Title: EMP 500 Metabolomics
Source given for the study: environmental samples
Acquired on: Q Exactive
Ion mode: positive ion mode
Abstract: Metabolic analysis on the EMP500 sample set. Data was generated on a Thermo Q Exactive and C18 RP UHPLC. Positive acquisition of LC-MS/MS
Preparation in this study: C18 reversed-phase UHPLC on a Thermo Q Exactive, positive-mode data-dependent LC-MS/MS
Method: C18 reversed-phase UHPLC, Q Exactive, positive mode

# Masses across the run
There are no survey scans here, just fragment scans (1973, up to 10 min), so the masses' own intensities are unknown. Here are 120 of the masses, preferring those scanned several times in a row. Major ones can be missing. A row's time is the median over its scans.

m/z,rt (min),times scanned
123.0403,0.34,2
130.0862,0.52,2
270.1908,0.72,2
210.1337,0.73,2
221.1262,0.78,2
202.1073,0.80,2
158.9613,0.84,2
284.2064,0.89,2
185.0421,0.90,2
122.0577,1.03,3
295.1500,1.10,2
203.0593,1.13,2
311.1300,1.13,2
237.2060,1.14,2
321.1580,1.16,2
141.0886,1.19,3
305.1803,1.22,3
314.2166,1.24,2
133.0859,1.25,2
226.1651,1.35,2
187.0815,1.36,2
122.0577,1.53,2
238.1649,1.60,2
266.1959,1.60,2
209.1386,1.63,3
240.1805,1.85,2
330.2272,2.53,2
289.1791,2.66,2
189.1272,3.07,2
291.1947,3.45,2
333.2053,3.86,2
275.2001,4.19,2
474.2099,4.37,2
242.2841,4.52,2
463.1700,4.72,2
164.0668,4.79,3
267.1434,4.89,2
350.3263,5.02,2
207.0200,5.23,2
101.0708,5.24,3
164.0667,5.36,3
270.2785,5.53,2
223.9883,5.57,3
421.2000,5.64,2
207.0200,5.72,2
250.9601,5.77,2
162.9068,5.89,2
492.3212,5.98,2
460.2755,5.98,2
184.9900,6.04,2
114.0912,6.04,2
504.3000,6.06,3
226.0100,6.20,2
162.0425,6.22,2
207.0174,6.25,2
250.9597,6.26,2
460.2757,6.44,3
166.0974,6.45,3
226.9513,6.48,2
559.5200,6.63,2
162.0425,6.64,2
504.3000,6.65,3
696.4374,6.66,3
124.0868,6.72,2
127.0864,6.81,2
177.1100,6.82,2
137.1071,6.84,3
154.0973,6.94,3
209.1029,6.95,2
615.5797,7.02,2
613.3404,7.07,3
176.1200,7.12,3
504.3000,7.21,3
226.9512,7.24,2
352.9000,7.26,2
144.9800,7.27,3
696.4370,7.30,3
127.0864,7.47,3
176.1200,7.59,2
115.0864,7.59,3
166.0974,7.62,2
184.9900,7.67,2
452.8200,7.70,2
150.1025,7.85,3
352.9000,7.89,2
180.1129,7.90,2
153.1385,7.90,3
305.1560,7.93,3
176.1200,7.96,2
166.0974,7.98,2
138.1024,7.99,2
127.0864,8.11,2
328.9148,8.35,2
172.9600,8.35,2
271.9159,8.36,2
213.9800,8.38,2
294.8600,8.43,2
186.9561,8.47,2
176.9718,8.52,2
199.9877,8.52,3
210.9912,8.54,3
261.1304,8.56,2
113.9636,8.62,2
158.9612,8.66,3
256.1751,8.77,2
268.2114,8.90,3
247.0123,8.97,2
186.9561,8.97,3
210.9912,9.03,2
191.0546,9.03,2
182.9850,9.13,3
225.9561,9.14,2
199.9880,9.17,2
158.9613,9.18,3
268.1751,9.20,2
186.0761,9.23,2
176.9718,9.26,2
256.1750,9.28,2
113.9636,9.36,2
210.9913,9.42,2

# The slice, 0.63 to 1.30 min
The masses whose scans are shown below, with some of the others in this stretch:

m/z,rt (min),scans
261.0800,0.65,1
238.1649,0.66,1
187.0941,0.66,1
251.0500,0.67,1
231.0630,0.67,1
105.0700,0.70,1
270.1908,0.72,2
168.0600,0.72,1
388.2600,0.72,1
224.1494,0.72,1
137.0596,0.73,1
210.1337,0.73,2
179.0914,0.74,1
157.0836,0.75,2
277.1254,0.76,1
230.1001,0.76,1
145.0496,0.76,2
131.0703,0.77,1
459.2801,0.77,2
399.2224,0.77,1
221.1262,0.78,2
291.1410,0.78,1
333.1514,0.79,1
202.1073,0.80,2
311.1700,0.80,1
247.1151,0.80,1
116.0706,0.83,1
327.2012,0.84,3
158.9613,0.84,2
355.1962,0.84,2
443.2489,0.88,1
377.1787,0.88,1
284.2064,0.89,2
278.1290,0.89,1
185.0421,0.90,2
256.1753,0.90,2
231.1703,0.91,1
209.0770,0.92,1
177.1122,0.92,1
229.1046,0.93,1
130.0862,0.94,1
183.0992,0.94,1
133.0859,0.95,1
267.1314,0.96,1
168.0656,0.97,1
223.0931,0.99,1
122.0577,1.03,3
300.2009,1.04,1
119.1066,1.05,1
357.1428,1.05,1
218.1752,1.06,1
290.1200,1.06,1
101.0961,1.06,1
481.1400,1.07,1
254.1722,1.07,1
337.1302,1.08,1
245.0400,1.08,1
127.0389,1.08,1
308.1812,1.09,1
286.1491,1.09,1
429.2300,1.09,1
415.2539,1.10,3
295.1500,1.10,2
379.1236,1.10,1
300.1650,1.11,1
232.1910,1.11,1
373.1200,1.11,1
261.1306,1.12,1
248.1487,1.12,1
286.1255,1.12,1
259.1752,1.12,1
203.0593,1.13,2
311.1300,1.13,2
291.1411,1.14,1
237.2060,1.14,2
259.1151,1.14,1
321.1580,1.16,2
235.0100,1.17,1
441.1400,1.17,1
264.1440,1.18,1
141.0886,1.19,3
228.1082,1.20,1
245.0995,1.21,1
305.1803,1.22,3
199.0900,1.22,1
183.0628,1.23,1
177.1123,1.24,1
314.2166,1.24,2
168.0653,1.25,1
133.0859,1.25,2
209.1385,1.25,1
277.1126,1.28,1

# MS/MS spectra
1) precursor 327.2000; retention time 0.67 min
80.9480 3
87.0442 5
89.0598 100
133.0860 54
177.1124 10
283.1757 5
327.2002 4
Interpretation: Likely heptaethylene glycol, OCCOCCOCCOCCOCCOCCOCCO (C14H30O8, [M+H]+). Estimated probability 0.73.
Candidates for C14H30O8 [M+H]+, with the chance of each:
  heptaethylene glycol, OCCOCCOCCOCCOCCOCCOCCO (0.73)
  not listed (0.27)
Peak assignments:
  327.2002: precursor
  283.1757: C12H27O7+ (loss of C2H4O)
  177.1124: C8H17O4+ (*CCOCCOCCOCCO)
  89.0598: C4H9O2+ (*CCOCCO)
  87.0442: C4H7O2+

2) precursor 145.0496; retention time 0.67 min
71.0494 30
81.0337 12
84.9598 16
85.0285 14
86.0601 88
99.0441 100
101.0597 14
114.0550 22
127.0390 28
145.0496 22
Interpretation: The ion is C6H9O4+. Estimated probability 1.00.
Peak assignments:
  145.0496: precursor
  127.0390: C6H7O3+ (loss of H2O)
  101.0597: C5H9O2+ (loss of CO2)
  99.0441: C5H7O2+ (loss of CH2O2)
  85.0285: C4H5O2+ (loss of C2H4O2)
  81.0337: C5H5O+ (loss of CH2O2 + H2O)
  71.0494: C4H7O+ (loss of C2H2O3)

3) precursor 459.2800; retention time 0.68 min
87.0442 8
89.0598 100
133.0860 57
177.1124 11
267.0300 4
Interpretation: [M+H]+ of C20H42O11; best candidate, uncertain: decaethylene glycol, OCCOCCOCCOCCOCCOCCOCCOCCOCCOCCO. Estimated probability 0.67. Likely class: Organooxygen compounds.
Candidates for C20H42O11 [M+H]+, with the chance of each:
  decaethylene glycol, OCCOCCOCCOCCOCCOCCOCCOCCOCCOCCO (0.67)
  not listed (0.33)
Peak assignments:
  177.1124: C8H17O4+
  89.0598: C4H9O2+
  87.0442: C4H7O2+

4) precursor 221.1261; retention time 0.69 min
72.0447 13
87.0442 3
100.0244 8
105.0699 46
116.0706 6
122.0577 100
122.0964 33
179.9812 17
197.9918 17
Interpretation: Tentative composition C10H18N2NaO2+. This ion alone may not settle the call. Estimated probability 0.75.
Peak assignments:
  122.0964: C8H12N+ (loss of C2H6NNaO2)
  122.0577: C5H9NNaO+ (loss of C5H9NO)
  116.0706: C5H10NO2+ (loss of C5H8NNa)
  105.0699: C8H9+
  72.0447: C3H6NO+ (loss of C7H12NNaO)

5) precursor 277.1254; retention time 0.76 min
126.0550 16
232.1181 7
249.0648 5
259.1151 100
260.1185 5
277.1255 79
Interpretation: Tentative composition C10H22NaO7+. This ion alone may not settle the call. Estimated probability 0.81.
Peak assignments:
  277.1255: precursor
  259.1151: C10H20NaO6+ (loss of H2O)

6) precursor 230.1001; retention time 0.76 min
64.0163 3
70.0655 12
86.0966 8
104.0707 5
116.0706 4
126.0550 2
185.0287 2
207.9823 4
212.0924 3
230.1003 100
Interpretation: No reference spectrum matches. Formula: undetermined. Low-mass fragments fit 116.0706 C5H10NO2+, 104.0707 C4H10NO2+, 86.0966 C5H12N+, 70.0655 C4H8N+.

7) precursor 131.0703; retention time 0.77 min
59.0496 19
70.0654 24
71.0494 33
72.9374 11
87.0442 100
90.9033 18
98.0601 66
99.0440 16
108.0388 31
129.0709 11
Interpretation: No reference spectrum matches. Formula: undetermined. Mass differences fit CH4O to 99.0440, C2H4O2 to 71.0494. Low-mass fragments fit 87.0442 C4H7O2+, 71.0494 C4H7O+, 70.0654 C4H8N+, 59.0496 C3H7O+.

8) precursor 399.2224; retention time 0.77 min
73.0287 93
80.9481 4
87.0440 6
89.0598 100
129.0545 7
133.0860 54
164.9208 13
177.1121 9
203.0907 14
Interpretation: C17H35O10+; most likely C17H34O10 as [M+H]+. No structure assigned. Estimated probability 0.92.
Candidates for C17H34O10 [M+H]+, with the chance of each:
  O=COCCOCCOCCOCCOCCOCCOCCOCCO (in silico) (0.17)
  O=C(O)CCOCCOCCOCCOCCOCCOCCOCCO (0.15)
  not listed (0.68)
Peak assignments:
  203.0907: C9H15O5+
  177.1121: C8H17O4+
  129.0545: C6H9O3+
  89.0598: C4H9O2+
  87.0440: C4H7O2+
  73.0287: C3H5O2+

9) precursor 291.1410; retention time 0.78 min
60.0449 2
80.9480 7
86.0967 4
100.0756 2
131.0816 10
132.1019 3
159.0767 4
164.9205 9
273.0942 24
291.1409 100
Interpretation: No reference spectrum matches. Formula: undetermined. Low-mass fragments fit 132.1019 C6H14NO2+, 131.0816 C5H11N2O2+, 86.0967 C5H12N+, 60.0449 C2H6NO+.

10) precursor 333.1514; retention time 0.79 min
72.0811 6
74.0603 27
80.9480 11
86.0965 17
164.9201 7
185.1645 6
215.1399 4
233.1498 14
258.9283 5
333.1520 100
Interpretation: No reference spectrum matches. Formula: undetermined. Low-mass fragments fit 86.0965 C5H12N+, 74.0603 C3H8NO+, 72.0811 C4H10N+.

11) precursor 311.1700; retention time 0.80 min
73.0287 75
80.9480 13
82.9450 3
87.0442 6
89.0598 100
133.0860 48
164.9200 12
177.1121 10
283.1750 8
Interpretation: [M+H]+ of C13H26O8; a weak lead is O=COCCOCCOCCOCCOCCOCCO or something close to it. Estimated probability 0.52.
Candidates for C13H26O8 [M+H]+, with the chance of each:
  O=COCCOCCOCCOCCOCCOCCO (0.40)
  not listed (0.60)
Peak assignments:
  283.1750: C12H27O7+ (loss of CO)
  177.1121: C8H17O4+ (loss of C5H10O4)
  89.0598: C4H9O2+
  87.0442: C4H7O2+
  73.0287: C3H5O2+

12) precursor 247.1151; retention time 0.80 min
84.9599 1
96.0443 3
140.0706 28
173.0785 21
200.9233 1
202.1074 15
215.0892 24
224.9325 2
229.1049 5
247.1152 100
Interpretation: Tentative composition C9H20NaO6+. A better scan would help confirm this. Estimated probability 0.76.
Peak assignments:
  247.1152: precursor
  229.1049: C9H18NaO5+ (loss of H2O)
  215.0892: C8H16NaO5+ (loss of CH4O)
  173.0785: C6H14NaO4+ (loss of C3H6O2)

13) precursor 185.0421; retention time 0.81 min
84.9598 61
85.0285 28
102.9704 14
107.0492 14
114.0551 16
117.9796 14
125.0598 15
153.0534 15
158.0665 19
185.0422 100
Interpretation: C6H10NaO5+; most likely C6H10O5 as [M+Na]+. No structure assigned. Much of the strong signal is not assigned to this ion.

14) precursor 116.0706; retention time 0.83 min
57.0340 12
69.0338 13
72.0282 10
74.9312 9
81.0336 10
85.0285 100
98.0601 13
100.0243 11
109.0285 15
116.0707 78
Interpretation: C5H10NO2+; most likely C5H9NO2 as [M+H]+. No structure assigned. Estimated probability 0.82.
Peak assignments:
  116.0707: precursor
  98.0601: C5H8NO+ (loss of H2O)
  85.0285: C4H5O2+ (loss of CH5N)
  81.0336: C5H5O+ (loss of H2O + NH3)
  69.0338: C4H5O+ (loss of CH5NO)
  57.0340: C3H5O+ (loss of C2H5NO)

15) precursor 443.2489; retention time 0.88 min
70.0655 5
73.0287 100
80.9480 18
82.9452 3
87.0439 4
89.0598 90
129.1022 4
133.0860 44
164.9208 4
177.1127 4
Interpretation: C19H39O11+; most likely C19H38O11 as [M+H]+. No structure assigned. Estimated probability 0.75.
Candidates for C19H38O11 [M+H]+, with the chance of each:
  O=COCCOCCOCCOCCOCCOCCOCCOCCOCCO (in silico) (0.17)
  O=C(O)CCOCCOCCOCCOCCOCCOCCOCCOCCO (0.05)
  not listed (0.78)
Peak assignments:
  177.1127: C8H17O4+
  89.0598: C4H9O2+
  73.0287: C3H5O2+

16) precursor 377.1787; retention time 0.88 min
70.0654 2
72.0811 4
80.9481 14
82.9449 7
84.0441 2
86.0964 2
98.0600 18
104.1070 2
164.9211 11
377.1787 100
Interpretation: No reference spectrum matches. Formula: undetermined. Low-mass fragments fit 104.1070 C5H14NO+, 86.0964 C5H12N+, 84.0441 C4H6NO+, 72.0811 C4H10N+, 70.0654 C4H8N+.

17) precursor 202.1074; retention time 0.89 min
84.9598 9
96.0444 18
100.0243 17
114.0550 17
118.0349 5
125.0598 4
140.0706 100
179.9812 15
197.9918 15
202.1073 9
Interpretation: Tentative composition C9H16NO4+. Estimated probability 0.78.
Peak assignments:
  202.1073: precursor
  140.0706: C7H10NO2+ (loss of C2H6O2)
  125.0598: C7H9O2+ (loss of C2H7NO2)
  114.0550: C5H8NO2+ (loss of C4H8O2)
  96.0444: C5H6NO+ (loss of C4H10O3)

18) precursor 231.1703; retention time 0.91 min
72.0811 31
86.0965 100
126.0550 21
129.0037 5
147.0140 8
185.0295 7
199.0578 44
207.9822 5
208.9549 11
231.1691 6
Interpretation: C11H23N2O3+; most likely C11H22N2O3 as [M+H]+. No structure assigned. Estimated probability 0.87. Likely class: Carboxylic acids and derivatives.
Peak assignments:
  231.1691: precursor
  126.0550: C6H8NO2+
  86.0965: C5H12N+ (loss of C6H11NO3)
  72.0811: C4H10N+ (loss of C7H13NO3)

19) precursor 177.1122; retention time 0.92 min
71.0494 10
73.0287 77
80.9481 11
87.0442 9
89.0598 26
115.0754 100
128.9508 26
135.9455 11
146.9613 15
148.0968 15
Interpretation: C8H17O4+; most likely C8H16O4 as [M+H]+. No structure assigned. Estimated probability 0.80.
Peak assignments:
  115.0754: C6H11O2+ (loss of C2H6O2)
  89.0598: C4H9O2+ (loss of C4H8O2)
  87.0442: C4H7O2+ (loss of C4H10O2)
  73.0287: C3H5O2+ (loss of C5H12O2)
  71.0494: C4H7O+ (loss of C4H10O3)

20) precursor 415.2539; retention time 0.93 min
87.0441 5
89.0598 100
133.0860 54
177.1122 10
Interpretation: Tentative: Nonaethylene glycol (C18H38O10, [M+H]+), O(CCOCCO)CCOCCOCCOCCOCCOCCOCCO, or a close isomer.
Peak assignments:
  177.1122: C8H17O4+
  89.0598: C4H9O2+
  87.0441: C4H7O2+

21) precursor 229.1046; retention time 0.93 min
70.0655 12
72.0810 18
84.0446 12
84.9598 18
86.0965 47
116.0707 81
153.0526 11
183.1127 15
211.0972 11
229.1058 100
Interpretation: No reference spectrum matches. Formula: undetermined. Low-mass fragments fit 86.0965 C5H12N+, 84.0446 C4H6NO+, 72.0810 C4H10N+, 70.0655 C4H8N+.

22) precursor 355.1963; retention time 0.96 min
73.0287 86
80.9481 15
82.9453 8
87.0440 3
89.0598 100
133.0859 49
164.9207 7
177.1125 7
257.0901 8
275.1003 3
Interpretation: C15H31O9+; most likely C15H30O9 as [M+H]+. No structure assigned. Estimated probability 0.96.
Candidates for C15H30O9 [M+H]+, with the chance of each:
  O=COCCOCCOCCOCCOCCOCCOCCO (in silico) (0.22)
  not listed (0.78)
Peak assignments:
  177.1125: C8H17O4+ (loss of C7H14O5)
  89.0598: C4H9O2+
  73.0287: C3H5O2+

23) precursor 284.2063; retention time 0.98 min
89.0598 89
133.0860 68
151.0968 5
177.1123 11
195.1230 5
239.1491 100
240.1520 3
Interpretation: C12H30NO6+; most likely C12H26O6 as [M+NH4]+. No structure assigned. Estimated probability 0.92.
Candidates for C12H26O6 [M+NH4]+, with the chance of each:
  3,6,9,12,15-Pentaoxaheptadecan-1-ol, CCOCCOCCOCCOCCOCCO (0.54)
  not listed (0.46)
Peak assignments:
  239.1491: C10H23O6+ (loss of C2H7N)
  195.1230: C8H19O5+ (loss of C4H11NO)
  151.0968: C6H15O4+ (loss of C6H15NO2)
  89.0598: C4H9O2+

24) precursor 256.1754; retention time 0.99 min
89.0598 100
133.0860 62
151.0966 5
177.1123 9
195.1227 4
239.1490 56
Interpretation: [M+NH4]+ of C10H22O6: pentaethylene glycol, OCCOCCOCCOCCOCCO. Estimated probability 0.91.
Candidates for C10H22O6 [M+NH4]+, with the chance of each:
  pentaethylene glycol, OCCOCCOCCOCCOCCO (0.91)
  not listed (0.09)
Peak assignments:
  239.1490: C10H23O6+ (loss of NH3)
  177.1123: C8H17O4+ (*CCOCCOCCOCCO)
  151.0966: C6H15O4+ (*OCCOCCOCCO)
  89.0598: C4H9O2+ (*CCOCCO)

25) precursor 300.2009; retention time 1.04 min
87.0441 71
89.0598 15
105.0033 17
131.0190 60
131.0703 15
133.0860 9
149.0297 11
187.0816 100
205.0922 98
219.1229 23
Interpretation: The ion is C12H30NO7+. A better scan would help confirm this.

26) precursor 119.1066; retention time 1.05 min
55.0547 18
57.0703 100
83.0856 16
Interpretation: C6H15O2+; most likely C6H14O2 as [M+H]+. No structure assigned. Estimated probability 0.99.
Candidates for C6H14O2 [M+H]+, with the chance of each:
  3,3-dimethylbutane-1,2-diol, CC(C)(C)C(O)CO (0.12)
  2-Methyl-2,4-pentanediol, CC(O)CC(C)(C)O (0.09)
  not listed (0.79)
Peak assignments:
  83.0856: C6H11+ (loss of 2 H2O)
  57.0703: C4H9+ (loss of C2H6O2)
  55.0547: C4H7+

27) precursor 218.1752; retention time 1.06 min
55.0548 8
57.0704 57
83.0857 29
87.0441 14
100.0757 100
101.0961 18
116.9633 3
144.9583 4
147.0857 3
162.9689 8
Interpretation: C11H24NO3+; most likely C11H23NO3 as [M+H]+. No structure assigned. Estimated probability 0.74.
Peak assignments:
  101.0961: C6H13O+ (loss of C5H11NO2)
  100.0757: C5H10NO+ (loss of C6H14O2)
  87.0441: C4H7O2+ (loss of C7H17NO)
  83.0857: C6H11+ (loss of C5H13NO3)
  57.0704: C4H9+ (loss of C7H15NO3)
  55.0548: C4H7+ (loss of C7H17NO3)

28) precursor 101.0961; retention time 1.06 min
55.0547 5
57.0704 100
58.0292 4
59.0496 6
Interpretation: C6H13O+; most likely C6H12O as [M+H]+. No structure assigned. Estimated probability 0.88.
Candidates, with the chance of each:
  n-Butyl vinyl ether, C=COCCCC as [M+H]+ (0.09)
  2-Butoxyethanol, CCCCOCCO as [M+H-H2O]+ (0.04)
  1-ethenoxy-2-methylpropane, C=COCC(C)C as [M+H]+ (0.04)
  3-methylpentanal, CCC(C)CC=O as [M+H]+ (0.03)
  3,3-Dimethylbutyraldehyde, CC(C)(C)CC=O as [M+H]+ (0.03)
  not listed (0.77)
Peak assignments:
  59.0496: C3H7O+ (loss of C3H6)
  57.0704: C4H9+ (loss of C2H4O)
  55.0547: C4H7+ (loss of C2H6O)

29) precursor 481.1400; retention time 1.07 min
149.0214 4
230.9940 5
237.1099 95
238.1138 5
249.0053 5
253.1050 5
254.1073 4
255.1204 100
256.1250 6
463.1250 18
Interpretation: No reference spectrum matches. Formula candidates: C23H26N2NaO6S+ 0.12.

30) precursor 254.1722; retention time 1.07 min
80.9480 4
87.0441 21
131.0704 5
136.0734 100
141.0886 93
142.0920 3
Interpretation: Tentative composition C12H25NNaO3+. Estimated probability 0.51.
Peak assignments:
  141.0886: C6H14NaO2+ (loss of C6H11NO)
  136.0734: C6H11NNaO+ (loss of C6H14O2)
  131.0704: C6H11O3+ (loss of C6H14NNa)
  87.0441: C4H7O2+ (loss of C8H18NNaO)

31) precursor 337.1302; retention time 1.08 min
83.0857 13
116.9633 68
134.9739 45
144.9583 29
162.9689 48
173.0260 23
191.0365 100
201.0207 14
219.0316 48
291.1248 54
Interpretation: Probably not a sample metabolite as such: iron adduct ion, FeC13H29O6+. Estimated probability 0.81.

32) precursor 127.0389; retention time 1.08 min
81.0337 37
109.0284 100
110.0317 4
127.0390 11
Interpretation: The ion is C6H7O3+. Estimated probability 1.00.
Peak assignments:
  127.0390: precursor
  109.0284: C6H5O2+ (loss of H2O)
  81.0337: C5H5O+ (loss of CH2O2)

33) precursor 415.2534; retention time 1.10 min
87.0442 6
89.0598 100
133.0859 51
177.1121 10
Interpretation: Formula C18H38O10, ion [M+H]+. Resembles Nonaethylene glycol (OCCOCCOCCOCCOCCOCCOCCOCCOCCO) but not peak for peak; possibly an isomer.
Peak assignments:
  177.1121: C8H17O4+
  89.0598: C4H9O2+
  87.0442: C4H7O2+

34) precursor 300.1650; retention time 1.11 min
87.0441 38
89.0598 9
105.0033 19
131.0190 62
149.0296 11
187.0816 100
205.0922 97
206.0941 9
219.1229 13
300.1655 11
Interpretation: Tentative composition C11H26NO8+. This ion alone may not settle the call.

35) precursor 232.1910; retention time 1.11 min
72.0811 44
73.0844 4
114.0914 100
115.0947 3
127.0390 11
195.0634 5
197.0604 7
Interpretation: C12H26NO3+; most likely C12H25NO3 as [M+H]+. No structure assigned. Estimated probability 0.72.
Peak assignments:
  114.0914: C6H12NO+ (loss of C6H14O2)
  72.0811: C4H10N+ (loss of C8H16O3)

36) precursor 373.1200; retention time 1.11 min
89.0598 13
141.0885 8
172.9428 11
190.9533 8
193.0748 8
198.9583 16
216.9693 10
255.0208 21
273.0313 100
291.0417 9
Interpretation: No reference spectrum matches. Formula: undetermined. Low-mass fragments fit 89.0598 C4H9O2+.

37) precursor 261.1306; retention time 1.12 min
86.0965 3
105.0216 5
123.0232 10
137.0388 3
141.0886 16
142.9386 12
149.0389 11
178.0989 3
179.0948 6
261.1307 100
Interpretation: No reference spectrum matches. Formula: undetermined. Low-mass fragments fit 86.0965 C5H12N+.

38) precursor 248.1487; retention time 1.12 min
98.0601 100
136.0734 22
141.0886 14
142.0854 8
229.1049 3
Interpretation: C11H22NO5+; most likely C11H21NO5 as [M+H]+. No structure assigned. Estimated probability 0.74.
Peak assignments:
  142.0854: C7H12NO2+ (loss of C4H10O3)
  98.0601: C5H8NO+ (loss of C6H14O4)

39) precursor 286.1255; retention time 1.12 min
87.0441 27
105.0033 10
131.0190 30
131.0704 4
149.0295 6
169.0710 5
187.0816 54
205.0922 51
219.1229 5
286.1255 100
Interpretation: Tentative composition C11H21NNaO6+. This ion alone may not settle the call. Estimated probability 0.70.
Peak assignments:
  286.1255: precursor
  219.1229: C10H19O5+ (loss of CH2NNaO)
  169.0710: C5H13O6+ (loss of C6H8NNa)
  131.0704: C6H11O3+ (loss of C5H10NNaO3)
  87.0441: C4H7O2+ (loss of C7H14NNaO4)

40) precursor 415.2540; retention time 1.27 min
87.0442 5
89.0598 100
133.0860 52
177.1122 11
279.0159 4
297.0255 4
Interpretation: C18H38O10, [M+H]+: Nonaethylene glycol or an isomer (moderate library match). C(COCCOCCOCCOCCOCCOCCOCCO)OCCO.
Peak assignments:
  177.1122: C8H17O4+
  89.0598: C4H9O2+
  87.0442: C4H7O2+

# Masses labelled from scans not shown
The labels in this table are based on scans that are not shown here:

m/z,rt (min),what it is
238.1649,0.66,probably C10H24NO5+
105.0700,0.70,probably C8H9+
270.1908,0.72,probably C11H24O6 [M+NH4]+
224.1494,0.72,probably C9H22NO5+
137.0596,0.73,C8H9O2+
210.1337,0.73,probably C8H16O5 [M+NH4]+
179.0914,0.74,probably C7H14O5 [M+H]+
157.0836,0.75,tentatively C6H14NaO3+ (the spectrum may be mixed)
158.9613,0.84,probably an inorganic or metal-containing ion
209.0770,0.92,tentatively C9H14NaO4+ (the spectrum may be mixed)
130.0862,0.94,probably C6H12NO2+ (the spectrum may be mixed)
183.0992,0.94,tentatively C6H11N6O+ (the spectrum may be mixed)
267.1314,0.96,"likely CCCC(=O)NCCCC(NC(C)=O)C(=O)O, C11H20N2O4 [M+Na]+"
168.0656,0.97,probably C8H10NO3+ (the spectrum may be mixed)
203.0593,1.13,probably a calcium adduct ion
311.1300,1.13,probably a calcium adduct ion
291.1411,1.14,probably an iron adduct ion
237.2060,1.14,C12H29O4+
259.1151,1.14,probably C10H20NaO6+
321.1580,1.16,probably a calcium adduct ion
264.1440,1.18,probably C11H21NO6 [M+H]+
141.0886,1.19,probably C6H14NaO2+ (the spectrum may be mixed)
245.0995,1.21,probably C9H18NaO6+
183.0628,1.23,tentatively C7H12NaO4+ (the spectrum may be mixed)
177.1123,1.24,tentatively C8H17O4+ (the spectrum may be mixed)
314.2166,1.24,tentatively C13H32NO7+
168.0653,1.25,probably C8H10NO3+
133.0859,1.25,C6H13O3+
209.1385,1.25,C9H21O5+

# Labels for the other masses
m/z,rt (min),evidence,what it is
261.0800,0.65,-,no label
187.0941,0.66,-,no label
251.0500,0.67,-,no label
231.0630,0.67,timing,probably [M+K]+ of the molecule that gives 210.1337 (C8H16O5)
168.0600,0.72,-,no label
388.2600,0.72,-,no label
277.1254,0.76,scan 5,tentatively C10H22NaO7+
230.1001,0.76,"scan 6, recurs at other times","no label (perhaps background, or a peak's tail)"
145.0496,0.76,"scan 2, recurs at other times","C6H9O4+ (perhaps background, or a peak's tail)"
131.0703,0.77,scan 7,no label
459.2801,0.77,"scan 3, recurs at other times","tentatively decaethylene glycol, C20H42O11 [M+H]+, usually a lab contaminant (perhaps background, or a peak's tail)"
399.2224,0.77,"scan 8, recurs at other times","probably C17H34O10 [M+H]+ (perhaps background, or a peak's tail)"
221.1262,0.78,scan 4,tentatively C10H18N2NaO2+
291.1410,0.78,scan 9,no label
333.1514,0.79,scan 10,no label
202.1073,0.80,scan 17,tentatively C9H16NO4+
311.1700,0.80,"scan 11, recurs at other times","tentatively O=COCCOCCOCCOCCOCCOCCO or an isomer, C13H26O8 [M+H]+, usually a lab contaminant (perhaps background, or a peak's tail)"
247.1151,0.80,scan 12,tentatively C9H20NaO6+
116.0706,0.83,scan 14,probably C5H9NO2 [M+H]+
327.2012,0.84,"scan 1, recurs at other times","likely heptaethylene glycol, C14H30O8 [M+H]+, usually a lab contaminant (perhaps background, or a peak's tail)"
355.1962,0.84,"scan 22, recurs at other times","probably C15H30O9 [M+H]+ (perhaps background, or a peak's tail)"
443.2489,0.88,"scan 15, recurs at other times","probably C19H38O11 [M+H]+ (perhaps background, or a peak's tail)"
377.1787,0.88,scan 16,no label
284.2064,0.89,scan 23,probably C12H26O6 [M+NH4]+
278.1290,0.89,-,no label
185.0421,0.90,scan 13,probably C6H10O5 [M+Na]+ (the spectrum may be mixed)
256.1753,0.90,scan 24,"pentaethylene glycol, C10H22O6 [M+NH4]+, usually a lab contaminant"
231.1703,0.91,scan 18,probably C11H22N2O3 [M+H]+
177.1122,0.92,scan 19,probably C8H16O4 [M+H]+
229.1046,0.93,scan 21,no label
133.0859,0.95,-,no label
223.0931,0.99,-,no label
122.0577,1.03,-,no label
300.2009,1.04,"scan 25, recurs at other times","probably C12H30NO7+ (perhaps background, or a peak's tail)"
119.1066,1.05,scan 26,probably C6H14O2 [M+H]+
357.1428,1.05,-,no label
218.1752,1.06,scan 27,probably C11H23NO3 [M+H]+
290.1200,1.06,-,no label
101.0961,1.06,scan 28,probably C6H12O [M+H]+
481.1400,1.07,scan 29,no label
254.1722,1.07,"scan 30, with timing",probably [M+Na]+ of the molecule that gives 232.1910 (C12H25NO3)
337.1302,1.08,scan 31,probably an iron adduct ion
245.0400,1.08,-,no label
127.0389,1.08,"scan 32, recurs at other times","C6H7O3+ (perhaps background, or a peak's tail)"
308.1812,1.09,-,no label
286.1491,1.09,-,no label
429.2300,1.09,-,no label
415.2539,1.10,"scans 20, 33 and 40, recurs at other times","tentatively Nonaethylene glycol or an isomer, C18H38O10 [M+H]+, usually a lab contaminant (perhaps background, or a peak's tail)"
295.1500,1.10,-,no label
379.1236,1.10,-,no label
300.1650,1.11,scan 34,tentatively C11H26NO8+
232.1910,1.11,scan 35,probably C12H25NO3 [M+H]+
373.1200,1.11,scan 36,no label
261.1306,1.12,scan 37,no label
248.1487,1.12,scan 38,probably C11H21NO5 [M+H]+
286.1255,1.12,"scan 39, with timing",probably [M+Na]+ of the molecule that gives 264.1440 (C11H21NO6)
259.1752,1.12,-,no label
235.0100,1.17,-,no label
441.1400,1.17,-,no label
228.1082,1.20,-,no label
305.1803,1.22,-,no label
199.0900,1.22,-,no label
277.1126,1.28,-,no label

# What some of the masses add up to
- At 0.73 min, 2 masses probably come from one molecule, C8H16O5: 210.1337 [M+NH4]+ and 231.0630 [M+K]+.
- At 1.11 min, 2 masses probably come from one molecule, C12H25NO3: 232.1910 [M+H]+ and 254.1722 [M+Na]+.
- At 1.18 min, 2 masses probably come from one molecule, C11H21NO6: 264.1440 [M+H]+ and 286.1255 [M+Na]+.